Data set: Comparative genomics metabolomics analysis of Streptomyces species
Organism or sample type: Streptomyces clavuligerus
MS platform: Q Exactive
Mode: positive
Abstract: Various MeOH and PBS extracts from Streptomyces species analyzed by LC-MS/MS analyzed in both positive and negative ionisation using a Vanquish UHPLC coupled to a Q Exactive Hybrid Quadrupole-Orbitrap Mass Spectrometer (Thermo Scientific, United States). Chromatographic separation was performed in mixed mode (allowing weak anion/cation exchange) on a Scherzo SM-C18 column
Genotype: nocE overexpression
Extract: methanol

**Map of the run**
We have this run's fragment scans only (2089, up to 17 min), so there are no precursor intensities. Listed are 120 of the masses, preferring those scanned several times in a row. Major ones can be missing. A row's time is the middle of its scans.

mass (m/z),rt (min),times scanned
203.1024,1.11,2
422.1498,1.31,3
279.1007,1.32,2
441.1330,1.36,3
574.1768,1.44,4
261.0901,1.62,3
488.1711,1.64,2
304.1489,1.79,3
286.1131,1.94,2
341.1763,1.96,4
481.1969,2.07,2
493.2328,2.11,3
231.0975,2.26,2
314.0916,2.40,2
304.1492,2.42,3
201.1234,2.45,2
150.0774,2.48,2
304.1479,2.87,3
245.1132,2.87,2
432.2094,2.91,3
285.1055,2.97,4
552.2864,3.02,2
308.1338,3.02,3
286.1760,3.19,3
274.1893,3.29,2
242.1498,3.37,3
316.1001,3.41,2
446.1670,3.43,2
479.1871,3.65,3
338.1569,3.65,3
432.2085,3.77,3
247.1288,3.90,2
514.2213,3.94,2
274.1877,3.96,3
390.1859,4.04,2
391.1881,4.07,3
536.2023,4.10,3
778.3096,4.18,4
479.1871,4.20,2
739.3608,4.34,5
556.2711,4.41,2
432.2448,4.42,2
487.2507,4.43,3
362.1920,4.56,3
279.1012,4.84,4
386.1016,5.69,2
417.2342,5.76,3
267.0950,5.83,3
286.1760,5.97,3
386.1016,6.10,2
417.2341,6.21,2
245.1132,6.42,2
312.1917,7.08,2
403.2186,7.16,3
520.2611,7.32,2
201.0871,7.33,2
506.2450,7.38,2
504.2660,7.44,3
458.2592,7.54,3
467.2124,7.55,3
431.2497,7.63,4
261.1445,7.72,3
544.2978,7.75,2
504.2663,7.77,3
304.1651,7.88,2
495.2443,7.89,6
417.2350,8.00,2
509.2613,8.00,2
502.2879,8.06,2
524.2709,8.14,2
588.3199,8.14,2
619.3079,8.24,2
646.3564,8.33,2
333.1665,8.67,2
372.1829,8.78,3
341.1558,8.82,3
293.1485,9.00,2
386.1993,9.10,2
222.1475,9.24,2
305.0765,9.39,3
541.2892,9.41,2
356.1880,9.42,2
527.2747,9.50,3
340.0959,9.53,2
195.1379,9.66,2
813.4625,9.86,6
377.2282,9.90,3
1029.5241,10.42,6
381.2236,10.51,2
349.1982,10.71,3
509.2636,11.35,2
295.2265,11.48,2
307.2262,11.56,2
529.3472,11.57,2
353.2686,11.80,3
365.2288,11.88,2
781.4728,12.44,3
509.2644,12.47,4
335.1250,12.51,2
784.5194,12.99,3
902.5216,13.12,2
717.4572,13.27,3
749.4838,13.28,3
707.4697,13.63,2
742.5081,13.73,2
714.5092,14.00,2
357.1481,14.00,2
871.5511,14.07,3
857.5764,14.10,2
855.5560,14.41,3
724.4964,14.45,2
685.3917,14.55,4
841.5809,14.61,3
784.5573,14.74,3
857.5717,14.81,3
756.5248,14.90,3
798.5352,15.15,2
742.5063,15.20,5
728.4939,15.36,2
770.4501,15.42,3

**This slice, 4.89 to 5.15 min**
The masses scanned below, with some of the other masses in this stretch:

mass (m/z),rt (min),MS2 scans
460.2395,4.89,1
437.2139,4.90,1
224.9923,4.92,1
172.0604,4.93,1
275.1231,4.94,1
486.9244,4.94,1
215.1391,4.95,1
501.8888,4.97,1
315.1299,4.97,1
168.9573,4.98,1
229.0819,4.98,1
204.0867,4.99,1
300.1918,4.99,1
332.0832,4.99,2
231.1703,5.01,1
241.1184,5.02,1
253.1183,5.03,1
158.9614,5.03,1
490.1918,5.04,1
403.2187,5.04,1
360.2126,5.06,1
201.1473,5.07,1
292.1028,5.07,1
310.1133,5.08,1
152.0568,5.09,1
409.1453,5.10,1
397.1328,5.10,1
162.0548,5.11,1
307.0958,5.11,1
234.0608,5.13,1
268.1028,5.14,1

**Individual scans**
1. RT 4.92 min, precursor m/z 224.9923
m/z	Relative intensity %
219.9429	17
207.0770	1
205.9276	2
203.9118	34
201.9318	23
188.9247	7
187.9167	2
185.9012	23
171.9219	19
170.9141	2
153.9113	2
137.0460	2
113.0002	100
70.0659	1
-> Likely inorganic or metal-containing ion. Estimated probability 0.80.

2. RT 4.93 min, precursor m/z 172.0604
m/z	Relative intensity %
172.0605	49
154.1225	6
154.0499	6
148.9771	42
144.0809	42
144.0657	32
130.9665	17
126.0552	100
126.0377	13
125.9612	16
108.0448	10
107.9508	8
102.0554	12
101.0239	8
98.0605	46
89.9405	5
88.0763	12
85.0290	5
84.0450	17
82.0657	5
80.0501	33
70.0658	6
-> Ion formula C7H10NO4+; adduct and structure open. Estimated probability 0.97.
Fragment ions:
- 70.0658 = C4H8N+
- 80.0501 = C5H6N+
- 82.0657 = C5H8N+
- 84.0450 = C4H6NO+
- 85.0290 = C4H5O2+
- 88.0763 = C4H10NO+
- 98.0605 = C5H8NO+
- 101.0239 = C4H5O3+
- 102.0554 = C4H8NO2+
- 108.0448 = C6H6NO+
- 126.0552 = C6H8NO2+
- 144.0657 = C6H10NO3+
- 154.0499 = C7H8NO3+
- 172.0605 = C7H10NO4+ precursor

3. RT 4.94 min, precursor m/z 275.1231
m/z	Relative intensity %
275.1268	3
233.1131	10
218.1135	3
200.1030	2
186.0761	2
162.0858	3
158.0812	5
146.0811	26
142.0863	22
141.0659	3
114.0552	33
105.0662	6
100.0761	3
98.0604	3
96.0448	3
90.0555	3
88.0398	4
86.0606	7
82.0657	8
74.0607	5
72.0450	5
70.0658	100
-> Ion C11H19N2O6+, likely [M+H]+ of C11H18N2O6; structure open. Estimated probability 0.76. Class: Carboxylic acids and derivatives.
Fragment ions:
- 70.0658 = C4H8N+
- 72.0450 = C3H6NO+
- 74.0607 = C3H8NO+
- 82.0657 = C5H8N+
- 86.0606 = C4H8NO+
- 88.0398 = C3H6NO2+
- 105.0662 = C3H9N2O2+
- 114.0552 = C5H8NO2+
- 142.0863 = C7H12NO2+
- 146.0811 = C6H12NO3+
- 158.0812 = C7H12NO3+
- 233.1131 = C9H17N2O5+
- 275.1268 = C11H19N2O6+ precursor

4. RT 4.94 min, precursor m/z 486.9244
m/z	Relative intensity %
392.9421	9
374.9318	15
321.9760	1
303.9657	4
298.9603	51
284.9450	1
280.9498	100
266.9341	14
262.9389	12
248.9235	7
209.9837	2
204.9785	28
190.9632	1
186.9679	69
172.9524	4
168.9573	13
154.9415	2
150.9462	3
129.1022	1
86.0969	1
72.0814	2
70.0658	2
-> Likely inorganic or metal-containing ion. Estimated probability 0.80.

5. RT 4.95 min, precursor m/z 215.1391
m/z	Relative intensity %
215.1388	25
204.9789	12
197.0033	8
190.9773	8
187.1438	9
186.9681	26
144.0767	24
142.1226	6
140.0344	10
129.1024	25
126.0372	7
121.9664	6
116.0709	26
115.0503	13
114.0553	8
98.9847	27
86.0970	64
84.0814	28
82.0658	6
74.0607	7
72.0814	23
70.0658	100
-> Ion C10H19N2O3+, likely [M+H]+ of C10H18N2O3; structure open. Estimated probability 0.77. Class: Carboxylic acids and derivatives.
Fragment ions:
- 70.0658 = C4H8N+
- 72.0814 = C4H10N+
- 74.0607 = C3H8NO+
- 82.0658 = C5H8N+
- 84.0814 = C5H10N+
- 86.0970 = C5H12N+
- 114.0553 = C5H8NO2+
- 115.0503 = C4H7N2O2+
- 116.0709 = C5H10NO2+
- 129.1024 = C6H13N2O+
- 142.1226 = C8H16NO+
- 187.1438 = C9H19N2O2+
- 215.1388 = C10H19N2O3+ precursor

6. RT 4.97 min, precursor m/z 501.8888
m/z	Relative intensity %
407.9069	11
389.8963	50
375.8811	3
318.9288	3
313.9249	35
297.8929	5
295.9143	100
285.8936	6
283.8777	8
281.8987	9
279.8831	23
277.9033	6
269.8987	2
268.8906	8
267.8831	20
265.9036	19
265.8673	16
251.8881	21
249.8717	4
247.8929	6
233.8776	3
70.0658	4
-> Likely inorganic or metal-containing ion. Estimated probability 0.80.

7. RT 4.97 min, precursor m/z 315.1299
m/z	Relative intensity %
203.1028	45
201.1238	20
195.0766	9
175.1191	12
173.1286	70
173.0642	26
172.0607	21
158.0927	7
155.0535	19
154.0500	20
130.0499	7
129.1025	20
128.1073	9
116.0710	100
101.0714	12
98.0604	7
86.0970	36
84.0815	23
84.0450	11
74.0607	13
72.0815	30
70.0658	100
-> Ion C12H19N4O6+, likely [M+H]+ of C12H18N4O6; structure open. This scan alone may not settle the call. Estimated probability 0.78.
Fragment ions:
- 70.0658 = C4H8N+
- 72.0815 = C4H10N+
- 74.0607 = C3H8NO+
- 84.0450 = C4H6NO+
- 84.0815 = C5H10N+
- 86.0970 = C5H12N+
- 98.0604 = C5H8NO+
- 101.0714 = C4H9N2O+
- 116.0710 = C5H10NO2+
- 128.1073 = C7H14NO+
- 129.1025 = C6H13N2O+
- 130.0499 = C5H8NO3+
- 154.0500 = C7H8NO3+
- 158.0927 = C6H12N3O2+
- 172.0607 = C7H10NO4+
- 173.1286 = C8H17N2O2+
- 175.1191 = C6H15N4O2+
- 195.0766 = C9H11N2O3+
- 201.1238 = C9H17N2O3+
- 203.1028 = C8H15N2O4+

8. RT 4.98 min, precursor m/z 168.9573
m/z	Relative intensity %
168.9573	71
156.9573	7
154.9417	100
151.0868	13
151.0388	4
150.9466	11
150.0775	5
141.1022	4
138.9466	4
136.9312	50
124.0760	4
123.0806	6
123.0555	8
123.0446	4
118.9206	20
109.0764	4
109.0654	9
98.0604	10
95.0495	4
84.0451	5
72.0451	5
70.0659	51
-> Likely metal adduct ion. Estimated probability 0.84.

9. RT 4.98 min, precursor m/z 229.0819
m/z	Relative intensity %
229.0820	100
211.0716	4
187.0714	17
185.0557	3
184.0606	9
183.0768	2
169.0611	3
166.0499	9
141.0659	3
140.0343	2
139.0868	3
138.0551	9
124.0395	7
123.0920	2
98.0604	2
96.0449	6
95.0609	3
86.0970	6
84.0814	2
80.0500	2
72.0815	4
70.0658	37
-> Ion formula C9H13N2O5+; adduct and structure open. Estimated probability 0.99.
Fragment ions:
- 70.0658 = C4H8N+
- 72.0815 = C4H10N+
- 80.0500 = C5H6N+
- 84.0814 = C5H10N+
- 95.0609 = C5H7N2+
- 96.0449 = C5H6NO+
- 98.0604 = C5H8NO+
- 123.0920 = C7H11N2+
- 124.0395 = C6H6NO2+
- 138.0551 = C7H8NO2+
- 139.0868 = C7H11N2O+
- 140.0343 = C6H6NO3+
- 141.0659 = C6H9N2O2+
- 166.0499 = C8H8NO3+
- 169.0611 = C7H9N2O3+
- 183.0768 = C8H11N2O3+
- 184.0606 = C8H10NO4+
- 185.0557 = C7H9N2O4+
- 187.0714 = C7H11N2O4+
- 211.0716 = C9H11N2O4+
- 229.0820 = C9H13N2O5+ precursor

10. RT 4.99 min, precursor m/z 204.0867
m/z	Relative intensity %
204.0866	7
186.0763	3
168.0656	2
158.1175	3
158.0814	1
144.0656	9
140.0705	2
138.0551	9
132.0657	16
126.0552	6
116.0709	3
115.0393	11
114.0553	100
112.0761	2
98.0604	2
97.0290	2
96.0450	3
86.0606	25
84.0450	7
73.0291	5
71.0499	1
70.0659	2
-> Ion formula C8H14NO5+; adduct and structure open. Estimated probability 1.00.
Fragment ions:
- 73.0291 = C3H5O2+
- 84.0450 = C4H6NO+
- 86.0606 = C4H8NO+
- 114.0553 = C5H8NO2+
- 115.0393 = C5H7O3+
- 126.0552 = C6H8NO2+
- 132.0657 = C5H10NO3+
- 138.0551 = C7H8NO2+
- 144.0656 = C6H10NO3+
- 204.0866 = C8H14NO5+ precursor

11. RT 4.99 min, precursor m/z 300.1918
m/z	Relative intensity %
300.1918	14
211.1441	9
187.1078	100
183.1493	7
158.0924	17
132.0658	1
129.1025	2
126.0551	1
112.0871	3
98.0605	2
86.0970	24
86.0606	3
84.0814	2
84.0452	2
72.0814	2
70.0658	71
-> Ion C14H26N3O4+, likely [M+H]+ of C14H25N3O4; structure open. Estimated probability 0.99. Class: Carboxylic acids and derivatives.
Fragment ions:
- 70.0658 = C4H8N+
- 86.0970 = C5H12N+
- 158.0924 = C6H12N3O2+
- 183.1493 = C10H19N2O+
- 187.1078 = C8H15N2O3+
- 211.1441 = C11H19N2O2+
- 300.1918 = C14H26N3O4+ precursor
Ranked candidates for C14H25N3O4 [M+H]+:
- Ile-Pro-Ala, CCC(C)C(N)C(=O)N1CCCC1C(=O)NC(C)C(=O)O: 0.16
- Leu-Pro-Ala, CC(C)CC(N)C(=O)N1CCCC1C(=O)NC(C)C(=O)O: 0.11
- not listed: 0.73

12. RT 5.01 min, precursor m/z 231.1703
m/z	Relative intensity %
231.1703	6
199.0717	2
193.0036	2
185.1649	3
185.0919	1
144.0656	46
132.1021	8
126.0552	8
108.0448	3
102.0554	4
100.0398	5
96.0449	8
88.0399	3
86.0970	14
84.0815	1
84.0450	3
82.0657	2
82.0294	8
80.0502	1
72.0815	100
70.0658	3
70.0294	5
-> Ion C11H23N2O3+, likely [M+H]+ of C11H22N2O3; structure open. Estimated probability 0.94. Class: Carboxylic acids and derivatives.
Fragment ions:
- 70.0294 = C3H4NO+
- 72.0815 = C4H10N+
- 82.0294 = C4H4NO+
- 86.0970 = C5H12N+
- 96.0449 = C5H6NO+
- 100.0398 = C4H6NO2+
- 102.0554 = C4H8NO2+
- 126.0552 = C6H8NO2+
- 132.1021 = C6H14NO2+
- 144.0656 = C6H10NO3+
- 231.1703 = C11H23N2O3+ precursor

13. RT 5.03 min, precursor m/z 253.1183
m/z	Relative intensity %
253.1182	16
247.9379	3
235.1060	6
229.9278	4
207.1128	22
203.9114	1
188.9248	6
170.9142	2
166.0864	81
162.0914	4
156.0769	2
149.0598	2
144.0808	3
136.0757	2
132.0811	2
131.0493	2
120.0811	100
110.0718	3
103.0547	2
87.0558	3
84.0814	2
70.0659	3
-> Tentative: Ser-phe (C12H16N2O4, [M+H]+), NC(CO)C(=O)NC(Cc1ccccc1)C(=O)O, or a close isomer. Class: Organic acids and derivatives > Carboxylic acids and derivatives.
Fragment ions:
- 70.0659 = C4H8N+
- 84.0814 = C5H10N+
- 87.0558 = C3H7N2O+
- 120.0811 = C8H10N+
- 131.0493 = C9H7O+
- 136.0757 = C8H10NO+
- 144.0808 = C10H10N+
- 149.0598 = C9H9O2+
- 162.0914 = C10H12NO+
- 166.0864 = C9H12NO2+
- 207.1128 = C11H15N2O2+
- 253.1182 = C12H17N2O4+ precursor

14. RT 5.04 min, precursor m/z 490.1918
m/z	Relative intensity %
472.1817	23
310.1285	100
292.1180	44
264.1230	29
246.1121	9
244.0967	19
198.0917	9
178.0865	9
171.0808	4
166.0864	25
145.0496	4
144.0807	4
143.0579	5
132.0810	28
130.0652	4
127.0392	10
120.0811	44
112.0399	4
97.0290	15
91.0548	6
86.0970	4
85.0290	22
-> Ion formula C21H32NO12+; adduct and structure open. Estimated probability 1.00.
Fragment ions:
- 85.0290 = C4H5O2+
- 86.0970 = C5H12N+
- 91.0548 = C7H7+
- 97.0290 = C5H5O2+
- 120.0811 = C8H10N+
- 127.0392 = C6H7O3+
- 130.0652 = C9H8N+
- 132.0810 = C9H10N+
- 166.0864 = C9H12NO2+
- 178.0865 = C10H12NO2+
- 198.0917 = C13H12NO+
- 244.0967 = C14H14NO3+
- 246.1121 = C14H16NO3+
- 264.1230 = C14H18NO4+
- 292.1180 = C15H18NO5+
- 310.1285 = C15H20NO6+
- 472.1817 = C21H30NO11+

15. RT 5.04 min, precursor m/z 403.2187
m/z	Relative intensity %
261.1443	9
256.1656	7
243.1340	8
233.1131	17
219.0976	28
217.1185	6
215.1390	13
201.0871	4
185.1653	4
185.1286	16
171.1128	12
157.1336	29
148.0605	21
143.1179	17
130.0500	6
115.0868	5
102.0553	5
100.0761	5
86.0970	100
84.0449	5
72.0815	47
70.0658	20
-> Ion C17H31N4O7+, likely [M+H]+ of C17H30N4O7; structure open. Estimated probability 0.85.
Fragment ions:
- 70.0658 = C4H8N+
- 72.0815 = C4H10N+
- 84.0449 = C4H6NO+
- 86.0970 = C5H12N+
- 100.0761 = C5H10NO+
- 102.0553 = C4H8NO2+
- 115.0868 = C5H11N2O+
- 130.0500 = C5H8NO3+
- 143.1179 = C7H15N2O+
- 148.0605 = C5H10NO4+
- 157.1336 = C8H17N2O+
- 171.1128 = C8H15N2O2+
- 185.1286 = C9H17N2O2+
- 185.1653 = C10H21N2O+
- 201.0871 = C8H13N2O4+
- 215.1390 = C10H19N2O3+
- 217.1185 = C9H17N2O4+
- 219.0976 = C8H15N2O5+
- 233.1131 = C9H17N2O5+
- 243.1340 = C11H19N2O4+
- 256.1656 = C12H22N3O3+
- 261.1443 = C11H21N2O5+
Ranked candidates for C17H30N4O7 [M+H]+:
- CC(C)CC(NC(=O)C(C)N)C(=O)NC(C)C(=O)NC(CCC(=O)O)C(=O)O: 0.05
- CC(C)CC(N)C(=O)NC(C)C(=O)NC(C)C(=O)NC(CCC(=O)O)C(=O)O (in silico): 0.05
- not listed: 0.90

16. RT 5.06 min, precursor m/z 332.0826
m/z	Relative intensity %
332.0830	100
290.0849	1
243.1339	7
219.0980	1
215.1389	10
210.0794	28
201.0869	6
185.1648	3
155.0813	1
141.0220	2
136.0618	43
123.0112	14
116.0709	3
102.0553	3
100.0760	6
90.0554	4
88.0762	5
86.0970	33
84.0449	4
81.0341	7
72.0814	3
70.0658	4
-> Small ions: 136.0618 C5H6N5+, 116.0709 C5H10NO2+, 102.0553 C4H8NO2+, 100.0760 C5H10NO+, 90.0554 C3H8NO2+, 88.0762 C4H10NO+, 86.0970 C5H12N+, 84.0449 C4H6NO+, 81.0341 C5H5O+, 72.0814 C4H10N+, 70.0658 C4H8N+.

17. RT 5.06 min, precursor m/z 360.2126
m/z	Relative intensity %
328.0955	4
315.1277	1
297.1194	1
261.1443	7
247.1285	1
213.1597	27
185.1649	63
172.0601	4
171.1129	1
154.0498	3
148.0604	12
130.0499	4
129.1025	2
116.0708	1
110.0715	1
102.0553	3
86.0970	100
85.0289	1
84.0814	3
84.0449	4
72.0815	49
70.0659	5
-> Tentatively Ile-Val-Glu, CCC(C)C(N)C(=O)NC(C(=O)NC(CCC(=O)O)C(=O)O)C(C)C or a related isomer (C16H29N3O6, [M+H]+). Estimated probability 0.52. Class: Polypeptides.
Fragment ions:
- 70.0659 = C4H8N+
- 72.0815 = C4H10N+
- 84.0449 = C4H6NO+
- 86.0970 = C5H12N+
- 148.0604 = C5H10NO4+
- 185.1649 = C10H21N2O+
- 213.1597 = C11H21N2O2+
- 261.1443 = C11H21N2O5+
Ranked candidates for C16H29N3O6 [M+H]+:
- Ile-Val-Glu, CCC(C)C(N)C(=O)NC(C(=O)NC(CCC(=O)O)C(=O)O)C(C)C: 0.30
- Leu-Val-Glu, CC(C)CC(N)C(=O)NC(C(=O)NC(CCC(=O)O)C(=O)O)C(C)C: 0.06
- Val-Ile-Glu, CCC(C)C(NC(=O)C(N)C(C)C)C(=O)NC(CCC(=O)O)C(=O)O: 0.04
- not listed: 0.60

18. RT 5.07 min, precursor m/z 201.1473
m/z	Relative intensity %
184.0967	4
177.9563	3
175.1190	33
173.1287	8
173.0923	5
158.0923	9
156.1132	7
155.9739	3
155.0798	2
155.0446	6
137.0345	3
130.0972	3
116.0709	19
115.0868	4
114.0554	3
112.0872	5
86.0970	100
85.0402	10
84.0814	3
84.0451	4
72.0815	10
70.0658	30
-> Small ions: 173.1287 C8H17N2O2+, 158.0923 C6H12N3O2+, 156.1132 C7H14N3O+.

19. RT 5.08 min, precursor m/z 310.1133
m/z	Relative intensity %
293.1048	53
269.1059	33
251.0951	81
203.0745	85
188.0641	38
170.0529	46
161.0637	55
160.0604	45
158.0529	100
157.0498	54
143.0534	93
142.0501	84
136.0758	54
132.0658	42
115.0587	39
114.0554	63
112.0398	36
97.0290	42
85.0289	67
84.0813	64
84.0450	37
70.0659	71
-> Ion formula C11H20NO9+; adduct and structure open. This scan alone may not settle the call.

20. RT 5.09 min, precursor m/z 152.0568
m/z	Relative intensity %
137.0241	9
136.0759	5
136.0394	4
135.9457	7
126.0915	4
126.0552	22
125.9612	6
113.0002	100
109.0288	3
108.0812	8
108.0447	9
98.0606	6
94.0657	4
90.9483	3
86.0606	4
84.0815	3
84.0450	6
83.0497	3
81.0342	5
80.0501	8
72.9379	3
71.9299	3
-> Ion formula probably C5H6N5O+. This scan alone may not settle the call. Much of the strong signal is not assigned to this ion.

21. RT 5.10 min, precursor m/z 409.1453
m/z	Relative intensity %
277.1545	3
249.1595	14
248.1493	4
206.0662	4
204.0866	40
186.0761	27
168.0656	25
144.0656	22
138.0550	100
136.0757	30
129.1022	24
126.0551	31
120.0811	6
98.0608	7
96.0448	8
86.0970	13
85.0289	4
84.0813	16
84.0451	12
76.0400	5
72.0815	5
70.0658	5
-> Ion C15H25N2O11+, likely [M+H]+ of C15H24N2O11; structure open. Estimated probability 0.78.
Fragment ions:
- 70.0658 = C4H8N+
- 72.0815 = C4H10N+
- 76.0400 = C2H6NO2+
- 84.0451 = C4H6NO+
- 84.0813 = C5H10N+
- 86.0970 = C5H12N+
- 96.0448 = C5H6NO+
- 98.0608 = C5H8NO+
- 120.0811 = C8H10N+
- 126.0551 = C6H8NO2+
- 129.1022 = C6H13N2O+
- 136.0757 = C8H10NO+
- 138.0550 = C7H8NO2+
- 144.0656 = C6H10NO3+
- 168.0656 = C8H10NO3+
- 186.0761 = C8H12NO4+
- 204.0866 = C8H14NO5+
- 206.0662 = C7H12NO6+

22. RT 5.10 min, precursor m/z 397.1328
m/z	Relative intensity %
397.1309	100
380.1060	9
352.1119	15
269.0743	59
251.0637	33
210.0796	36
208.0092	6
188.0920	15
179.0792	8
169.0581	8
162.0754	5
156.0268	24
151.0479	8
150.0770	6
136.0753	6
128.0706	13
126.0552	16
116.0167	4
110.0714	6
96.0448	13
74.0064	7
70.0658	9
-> Precursor loses NH3 to 380.1060, CH3NO to 352.1119. Small ions: 128.0706 C6H10NO2+, 126.0552 C6H8NO2+, 110.0714 C5H8N3+, 96.0448 C5H6NO+, 70.0658 C4H8N+.

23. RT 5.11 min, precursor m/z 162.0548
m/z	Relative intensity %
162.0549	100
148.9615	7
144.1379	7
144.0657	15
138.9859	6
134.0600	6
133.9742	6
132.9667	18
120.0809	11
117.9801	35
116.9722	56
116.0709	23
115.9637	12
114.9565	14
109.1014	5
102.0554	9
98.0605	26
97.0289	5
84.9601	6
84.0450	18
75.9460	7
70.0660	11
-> Ion formula probably C9H8NO2+. This scan alone may not settle the call.

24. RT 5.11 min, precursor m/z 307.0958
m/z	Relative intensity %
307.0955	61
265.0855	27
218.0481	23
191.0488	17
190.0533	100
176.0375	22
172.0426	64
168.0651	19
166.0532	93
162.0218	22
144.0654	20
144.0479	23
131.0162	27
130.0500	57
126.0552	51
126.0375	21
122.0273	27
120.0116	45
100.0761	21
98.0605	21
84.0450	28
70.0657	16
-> Ion C11H19N2O6S+, likely [M+H]+ of C11H18N2O6S; structure open. Estimated probability 0.81. Class: Carboxylic acids and derivatives.
Fragment ions:
- 70.0657 = C4H8N+
- 84.0450 = C4H6NO+
- 98.0605 = C5H8NO+
- 100.0761 = C5H10NO+
- 120.0116 = C3H6NO2S+
- 122.0273 = C3H8NO2S+
- 126.0375 = C6H8NS+
- 126.0552 = C6H8NO2+
- 130.0500 = C5H8NO3+
- 131.0162 = C5H7O2S+
- 144.0479 = C6H10NOS+
- 144.0654 = C6H10NO3+
- 162.0218 = C5H8NO3S+
- 166.0532 = C5H12NO3S+
- 168.0651 = C8H10NO3+
- 172.0426 = C7H10NO2S+
- 176.0375 = C6H10NO3S+
- 190.0533 = C7H12NO3S+
- 191.0488 = C6H11N2O3S+
- 218.0481 = C8H12NO4S+
- 265.0855 = C9H17N2O5S+
- 307.0955 = C11H19N2O6S+ precursor

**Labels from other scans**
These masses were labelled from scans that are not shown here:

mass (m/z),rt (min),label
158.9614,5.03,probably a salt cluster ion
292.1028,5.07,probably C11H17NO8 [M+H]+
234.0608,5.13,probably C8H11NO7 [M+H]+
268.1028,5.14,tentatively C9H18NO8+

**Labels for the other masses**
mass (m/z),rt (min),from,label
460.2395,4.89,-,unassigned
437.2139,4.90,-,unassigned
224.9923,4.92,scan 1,probably an inorganic or metal-containing ion
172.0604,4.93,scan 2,C7H10NO4+
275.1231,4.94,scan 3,probably C11H18N2O6 [M+H]+
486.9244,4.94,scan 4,probably an inorganic or metal-containing ion
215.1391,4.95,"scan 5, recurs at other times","probably C10H18N2O3 [M+H]+ (perhaps background, or a peak's tail)"
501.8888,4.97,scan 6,probably an inorganic or metal-containing ion
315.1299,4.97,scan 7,probably C12H18N4O6 [M+H]+
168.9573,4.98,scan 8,probably a metal adduct ion
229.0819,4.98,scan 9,C9H13N2O5+
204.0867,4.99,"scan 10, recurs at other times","C8H14NO5+ (perhaps background, or a peak's tail)"
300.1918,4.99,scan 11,probably C14H25N3O4 [M+H]+
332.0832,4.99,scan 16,unassigned
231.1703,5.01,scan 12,probably C11H22N2O3 [M+H]+
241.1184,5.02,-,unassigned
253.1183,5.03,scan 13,"tentatively Ser-phe or an isomer, C12H16N2O4 [M+H]+"
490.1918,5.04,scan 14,C21H32NO12+
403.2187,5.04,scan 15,probably C17H30N4O7 [M+H]+
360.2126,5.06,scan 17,"tentatively Ile-Val-Glu or an isomer, C16H29N3O6 [M+H]+"
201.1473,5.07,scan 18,unassigned
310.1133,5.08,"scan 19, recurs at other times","probably C11H20NO9+ (perhaps background, or a peak's tail)"
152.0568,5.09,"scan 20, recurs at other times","tentatively C5H6N5O+ (the spectrum may be mixed) (perhaps background, or a peak's tail)"
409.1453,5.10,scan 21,probably C15H24N2O11 [M+H]+
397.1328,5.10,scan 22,unassigned
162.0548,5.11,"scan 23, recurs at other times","tentatively C9H8NO2+ (perhaps background, or a peak's tail)"
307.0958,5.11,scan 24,probably C11H18N2O6S [M+H]+